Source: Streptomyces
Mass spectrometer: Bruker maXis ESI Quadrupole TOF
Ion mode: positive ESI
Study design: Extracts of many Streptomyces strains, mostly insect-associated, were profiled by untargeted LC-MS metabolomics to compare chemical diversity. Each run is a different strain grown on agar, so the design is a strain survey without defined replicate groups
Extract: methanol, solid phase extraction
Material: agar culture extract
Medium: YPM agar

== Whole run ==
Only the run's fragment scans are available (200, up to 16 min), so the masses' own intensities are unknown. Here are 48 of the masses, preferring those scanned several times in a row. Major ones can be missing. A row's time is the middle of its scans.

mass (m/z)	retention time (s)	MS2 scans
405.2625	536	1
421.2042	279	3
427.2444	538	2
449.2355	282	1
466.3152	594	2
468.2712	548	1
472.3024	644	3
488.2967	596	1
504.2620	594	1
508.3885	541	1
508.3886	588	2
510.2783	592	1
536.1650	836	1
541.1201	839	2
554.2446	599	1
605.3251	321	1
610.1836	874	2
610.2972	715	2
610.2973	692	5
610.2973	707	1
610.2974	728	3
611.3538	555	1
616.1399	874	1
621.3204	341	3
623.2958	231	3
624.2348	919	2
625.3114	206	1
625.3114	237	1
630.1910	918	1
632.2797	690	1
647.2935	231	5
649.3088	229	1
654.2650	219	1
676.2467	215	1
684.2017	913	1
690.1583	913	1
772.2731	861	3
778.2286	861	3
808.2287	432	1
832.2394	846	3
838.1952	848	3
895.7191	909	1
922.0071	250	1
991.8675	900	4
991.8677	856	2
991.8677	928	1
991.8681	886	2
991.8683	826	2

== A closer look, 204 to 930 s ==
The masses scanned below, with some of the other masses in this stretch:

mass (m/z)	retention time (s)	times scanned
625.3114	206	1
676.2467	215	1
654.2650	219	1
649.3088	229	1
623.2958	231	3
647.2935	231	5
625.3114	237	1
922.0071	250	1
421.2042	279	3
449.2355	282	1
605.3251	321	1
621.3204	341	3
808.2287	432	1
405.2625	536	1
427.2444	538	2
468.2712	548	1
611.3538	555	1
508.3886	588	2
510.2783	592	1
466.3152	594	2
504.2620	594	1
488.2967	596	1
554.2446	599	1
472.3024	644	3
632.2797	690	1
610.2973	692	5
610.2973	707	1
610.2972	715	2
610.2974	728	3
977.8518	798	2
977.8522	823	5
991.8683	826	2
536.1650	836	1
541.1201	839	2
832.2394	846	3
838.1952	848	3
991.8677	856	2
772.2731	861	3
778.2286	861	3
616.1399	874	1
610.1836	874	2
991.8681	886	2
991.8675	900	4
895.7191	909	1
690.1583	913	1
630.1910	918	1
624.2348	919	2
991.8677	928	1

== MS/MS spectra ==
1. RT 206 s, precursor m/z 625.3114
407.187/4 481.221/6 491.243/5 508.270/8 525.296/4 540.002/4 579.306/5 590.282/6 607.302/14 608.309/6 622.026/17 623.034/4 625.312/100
Precursor loses H2O to 607.302, H2O + NH3 to 590.282, CH2O2 to 579.306.

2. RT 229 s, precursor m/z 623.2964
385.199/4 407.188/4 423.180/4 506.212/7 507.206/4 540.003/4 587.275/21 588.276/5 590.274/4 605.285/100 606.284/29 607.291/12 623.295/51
Precursor loses H2O to 605.285, 2 H2O to 587.275.

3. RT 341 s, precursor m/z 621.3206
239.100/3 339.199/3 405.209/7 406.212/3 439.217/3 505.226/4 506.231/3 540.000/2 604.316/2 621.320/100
Likely formula C27H46N6O9 ([M+Na]+, ion C27H46N6NaO9+). This scan alone may not settle the call. Confidence 0.76.
Chance of each structure for C27H46N6O9 [M+Na]+:
O=C1C=CC(=O)N(O)CCCCCNC(=O)CCC(=O)N(O)CCCCCNC(=O)CCC(=O)N(O)CCCCCN1 (in silico): 13%
other: 87%

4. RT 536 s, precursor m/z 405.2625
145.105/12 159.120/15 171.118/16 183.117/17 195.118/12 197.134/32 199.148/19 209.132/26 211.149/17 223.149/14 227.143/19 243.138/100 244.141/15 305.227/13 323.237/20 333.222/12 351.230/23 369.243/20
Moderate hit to 3a-7,12-diketo-cholanic-acid, CC(CCC(=O)O)C1CCC2C3C(=O)CC4CC(O)CCC4(C)C3CC(=O)C12C; C24H36O5 as [M+H]+. The formula is firmer than the structure. Belongs to Lipids and lipid-like molecules > Steroids and steroid derivatives.
Peaks:
171.118: C13H15+
183.117: C14H15+
195.118: C15H15+
197.134: C15H17+
199.148: C15H19+
209.132: C16H17+
211.149: C16H19+ loss of C8H18O5
227.143: C16H19O+ loss of C8H18O4
243.138: C16H19O2+ loss of C8H18O3
305.227: C23H29+
323.237: C23H31O+
333.222: C24H29O+
351.230: C24H31O2+ loss of 3 H2O
369.243: C24H33O3+ loss of 2 H2O

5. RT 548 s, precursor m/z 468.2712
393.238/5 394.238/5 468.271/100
Tentative composition C26H39NNaO5+. This ion alone may not settle the call. Confidence 0.58.
Peaks:
393.238: C24H34NaO3+ loss of C2H5NO2
468.271: C26H39NNaO5+ (precursor)

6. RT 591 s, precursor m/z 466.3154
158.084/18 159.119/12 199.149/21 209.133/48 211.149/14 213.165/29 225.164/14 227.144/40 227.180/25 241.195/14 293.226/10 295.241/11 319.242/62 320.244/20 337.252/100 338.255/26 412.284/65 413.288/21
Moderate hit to glycocholic acid, CC(CCC(=O)NCC(=O)O)C1CCC2C3C(O)CC4CC(O)CCC4(C)C3CC(O)C12C; C26H43NO6 as [M+H]+. The formula is firmer than the structure. Compound class: Steroids and steroid derivatives.
Peaks:
158.084: C7H12NO3+
159.119: C12H15+
199.149: C15H19+
209.133: C16H17+
211.149: C16H19+
213.165: C16H21+
225.164: C17H21+
227.144: C16H19O+
227.180: C17H23+
241.195: C18H25+
319.242: C24H31+
337.252: C24H33O+
412.284: C26H38NO3+ loss of 3 H2O

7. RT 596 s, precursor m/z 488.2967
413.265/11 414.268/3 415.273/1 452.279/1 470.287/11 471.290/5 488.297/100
Appears at about the same time as scan 6, and the two masses fit one molecule, C26H43NO6, as [M+H]+ there and [M+Na]+ here. [M+Na]+ of C26H43NO6; probably glycocholic acid, CC(CCC(=O)NCC(=O)O)C1CCC2C3C(O)CC4CC(O)CCC4(C)C3CC(O)C12C or a near isomer. Confidence 0.81. Likely class: Steroids and steroid derivatives.
Chance of each structure for C26H43NO6 [M+Na]+:
glycocholic acid, CC(CCC(=O)NCC(=O)O)C1CCC2C3C(O)CC4CC(O)CCC4(C)C3CC(O)C12C: 39%
CC(CCC(=O)NCC(=O)O)C1CCC2C3CC(O)C4CC(O)CCC4(C)C3CC(O)C12C: 11%
CC(CCC(=O)NCC(=O)O)C1CCC2C3(O)CCC4CC(O)CCC4(C)C3CC(O)C12C: 5%
other: 45%
Peaks:
413.265: C24H38NaO4+ loss of C2H5NO2
470.287: C26H41NNaO5+ loss of H2O
488.297: C26H43NNaO6+ (precursor)

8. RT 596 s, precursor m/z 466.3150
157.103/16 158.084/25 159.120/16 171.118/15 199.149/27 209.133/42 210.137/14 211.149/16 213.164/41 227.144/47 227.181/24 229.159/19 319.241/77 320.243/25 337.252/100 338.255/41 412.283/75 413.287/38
Appears at about the same time as scan 7, and together they fit one molecule, C26H43NO6, as [M+Na]+ there and [M+H]+ here. Formula C26H43NO6, ion [M+H]+. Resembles glycocholic acid (CC(CCC(=O)NCC(=O)O)C1CCC2C3C(O)CC4CC(O)CCC4(C)C3CC(O)C12C) but not peak for peak; possibly an isomer. Alternative with the same formula: glycohyocholic acid (CC(CCC(=O)NCC(=O)O)C1CCC2C3C(O)C(O)C4CC(O)CCC4(C)C3CCC12C). Compound class: Lipids and lipid-like molecules / Steroids and steroid derivatives.
Peaks:
157.103: C12H13+
171.118: C13H15+
199.149: C15H19+
209.133: C16H17+
211.149: C16H19+
213.164: C16H21+
227.144: C16H19O+
227.181: C17H23+
229.159: C16H21O+
319.241: C24H31+
337.252: C24H33O+
413.287: C23H41O6+ loss of C3H3N

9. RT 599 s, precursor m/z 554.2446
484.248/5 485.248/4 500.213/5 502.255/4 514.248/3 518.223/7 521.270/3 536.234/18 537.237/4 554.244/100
Ranked ion formulas (unconfirmed): C23H40NO14+, score 0.65; C31H35F3N3OS+, score 0.34. The first would be C23H39NO14 as [M+H]+. Assuming C23H40NO14+: assigned product ions: 536.234 C23H38NO13+, 518.223 C23H36NO12+, 500.213 C23H34NO11+. Precursor loses H2O to 536.234, 2 H2O to 518.223, 3 H2O to 500.213.

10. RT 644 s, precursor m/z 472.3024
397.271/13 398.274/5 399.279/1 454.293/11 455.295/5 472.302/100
[M+Na]+ of C26H43NO5; best candidate, uncertain: glycodeoxycholic acid, CC(CCC(=O)NCC(=O)O)C1CCC2C3CCC4CC(O)CCC4(C)C3CC(O)C12C. Confidence 0.68. Likely class: Steroids and steroid derivatives.
Chance of each structure for C26H43NO5 [M+Na]+:
glycodeoxycholic acid, CC(CCC(=O)NCC(=O)O)C1CCC2C3CCC4CC(O)CCC4(C)C3CC(O)C12C: 68%
Glycoursodeoxycholic acid, CC(CCC(=O)NCC(=O)O)C1CCC2C3C(O)CC4CC(O)CCC4(C)C3CCC12C: 4%
Glycohyodeoxycholic acid, CC(CCC(=O)NCC(=O)O)C1CCC2C3CC(O)C4CC(O)CCC4(C)C3CCC12C: 4%
other: 24%
Peaks:
397.271: C24H38NaO3+ loss of C2H5NO2
454.293: C26H41NNaO4+ loss of H2O
472.302: C26H43NNaO5+ (precursor)

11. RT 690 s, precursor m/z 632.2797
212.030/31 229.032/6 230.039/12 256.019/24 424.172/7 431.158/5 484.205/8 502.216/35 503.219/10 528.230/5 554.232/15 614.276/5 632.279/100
Precursor loses H2O to 614.276, C6H6 to 554.232.

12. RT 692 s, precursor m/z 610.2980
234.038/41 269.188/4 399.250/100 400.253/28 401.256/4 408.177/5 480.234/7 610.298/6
Likely alpha-Lipomycin, CC(C=CC=CC=CC=CC(O)=C1C(=O)C(CCC(=O)O)N(C)C1=O)=CC(C)C(OC1CC(O)C(O)C(C)O1)C(C)C (C32H45NO9, [M+Na]+). Confidence 0.82. Likely class: Organooxygen compounds.
Chance of each structure for C32H45NO9 [M+Na]+:
alpha-Lipomycin, CC(C=CC=CC=CC=CC(O)=C1C(=O)C(CCC(=O)O)N(C)C1=O)=CC(C)C(OC1CC(O)C(O)C(C)O1)C(C)C: 82%
other: 18%

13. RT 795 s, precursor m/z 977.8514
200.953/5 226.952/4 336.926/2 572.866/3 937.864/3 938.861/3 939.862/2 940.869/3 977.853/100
Reads as siloxane background ion. This scan alone may not settle the call. Confidence 0.93.

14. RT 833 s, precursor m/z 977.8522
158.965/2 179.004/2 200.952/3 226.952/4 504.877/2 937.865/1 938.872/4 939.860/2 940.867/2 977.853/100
Reads as siloxane background ion. This scan alone may not settle the call. Confidence 0.93.

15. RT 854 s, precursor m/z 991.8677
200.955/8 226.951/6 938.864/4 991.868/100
Reads as siloxane background ion. This scan alone may not settle the call. Confidence 0.93.

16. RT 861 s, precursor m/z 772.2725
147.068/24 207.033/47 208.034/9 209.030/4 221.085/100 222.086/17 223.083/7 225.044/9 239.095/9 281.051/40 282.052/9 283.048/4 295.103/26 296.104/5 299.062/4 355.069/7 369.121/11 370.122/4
Reads as siloxane background ion. Confidence 0.95.

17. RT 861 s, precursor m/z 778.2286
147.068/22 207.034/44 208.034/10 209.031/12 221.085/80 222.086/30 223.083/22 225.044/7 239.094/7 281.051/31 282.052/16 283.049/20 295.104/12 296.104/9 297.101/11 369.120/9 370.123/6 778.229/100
Reads as siloxane background ion. Confidence 0.95.

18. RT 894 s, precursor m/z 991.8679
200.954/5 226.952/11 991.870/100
Reads as siloxane background ion. This scan alone may not settle the call. Confidence 0.93.

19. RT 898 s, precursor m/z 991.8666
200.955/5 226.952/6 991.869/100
Reads as siloxane background ion. This scan alone may not settle the call. Confidence 0.93.

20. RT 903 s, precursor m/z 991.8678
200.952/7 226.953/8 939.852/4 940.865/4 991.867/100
Reads as siloxane background ion. This scan alone may not settle the call. Confidence 0.93.

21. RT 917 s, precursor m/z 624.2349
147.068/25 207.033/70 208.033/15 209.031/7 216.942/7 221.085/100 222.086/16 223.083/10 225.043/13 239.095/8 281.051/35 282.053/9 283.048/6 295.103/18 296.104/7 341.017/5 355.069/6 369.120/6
Reads as siloxane background ion. Confidence 0.95.

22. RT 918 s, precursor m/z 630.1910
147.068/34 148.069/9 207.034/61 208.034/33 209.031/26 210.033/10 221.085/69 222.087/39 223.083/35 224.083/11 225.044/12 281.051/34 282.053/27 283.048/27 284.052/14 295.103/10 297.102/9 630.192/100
Reads as siloxane background ion. Confidence 0.95.

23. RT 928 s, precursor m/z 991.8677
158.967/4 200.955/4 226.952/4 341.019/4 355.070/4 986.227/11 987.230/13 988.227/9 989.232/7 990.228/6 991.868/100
Reads as siloxane background ion. This scan alone may not settle the call. Confidence 0.93.

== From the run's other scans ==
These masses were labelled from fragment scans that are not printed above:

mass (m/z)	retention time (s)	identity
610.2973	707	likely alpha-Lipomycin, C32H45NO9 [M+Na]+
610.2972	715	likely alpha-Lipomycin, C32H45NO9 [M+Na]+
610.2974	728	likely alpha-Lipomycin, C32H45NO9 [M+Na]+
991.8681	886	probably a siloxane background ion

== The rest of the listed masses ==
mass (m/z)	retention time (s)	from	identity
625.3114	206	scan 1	unknown
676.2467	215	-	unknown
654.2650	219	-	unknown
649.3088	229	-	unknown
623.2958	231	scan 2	unknown
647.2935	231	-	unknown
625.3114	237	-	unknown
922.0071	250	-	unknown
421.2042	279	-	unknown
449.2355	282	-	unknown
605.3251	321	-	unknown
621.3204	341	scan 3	probably C27H46N6O9 [M+Na]+
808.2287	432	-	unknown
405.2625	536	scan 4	tentatively 3a-7,12-diketo-cholanic-acid or an isomer, C24H36O5 [M+H]+
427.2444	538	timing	probably [M+Na]+ of the molecule that gives 405.2625 (tentatively 3a-7,12-diketo-cholanic-acid or an isomer)
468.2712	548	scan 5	tentatively C26H39NNaO5+
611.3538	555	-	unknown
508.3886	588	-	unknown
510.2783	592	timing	probably [M+2Na-H]+ of the molecule that gives 488.2967 (likely glycocholic acid or an isomer)
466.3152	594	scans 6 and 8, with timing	probably [M+H]+ of the molecule that gives 488.2967 (likely glycocholic acid or an isomer)
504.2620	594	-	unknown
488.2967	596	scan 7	likely glycocholic acid or an isomer, C26H43NO6 [M+Na]+
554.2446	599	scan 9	unknown
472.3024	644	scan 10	tentatively glycodeoxycholic acid, C26H43NO5 [M+Na]+
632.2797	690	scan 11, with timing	probably [M+2Na-H]+ of the molecule that gives 610.2973 (likely alpha-Lipomycin)
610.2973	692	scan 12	likely alpha-Lipomycin, C32H45NO9 [M+Na]+
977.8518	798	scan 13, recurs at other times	probably a siloxane background ion (perhaps background, or a peak's tail)
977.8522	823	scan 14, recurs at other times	probably a siloxane background ion (perhaps background, or a peak's tail)
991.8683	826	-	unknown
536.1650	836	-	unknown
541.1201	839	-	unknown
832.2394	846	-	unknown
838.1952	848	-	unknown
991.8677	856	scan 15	probably a siloxane background ion
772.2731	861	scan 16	probably a siloxane background ion
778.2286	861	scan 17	probably a siloxane background ion
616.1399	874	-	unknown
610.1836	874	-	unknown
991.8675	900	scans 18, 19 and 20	probably a siloxane background ion
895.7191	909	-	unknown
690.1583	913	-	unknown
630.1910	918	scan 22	probably a siloxane background ion
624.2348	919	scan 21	probably a siloxane background ion
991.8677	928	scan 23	probably a siloxane background ion

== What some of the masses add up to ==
- At 536 s, 2 masses probably come from one molecule, tentatively 3a-7,12-diketo-cholanic-acid or an isomer (C24H36O5): 405.2625 [M+H]+ and 427.2444 [M+Na]+.
- At 596 s, 3 masses probably come from one molecule, likely glycocholic acid or an isomer (C26H43NO6): 488.2967 [M+Na]+, 466.3152 [M+H]+ and 510.2783 [M+2Na-H]+.
- At 692 s, 2 masses probably come from one molecule, likely alpha-Lipomycin (C32H45NO9): 610.2973 [M+Na]+ and 632.2797 [M+2Na-H]+.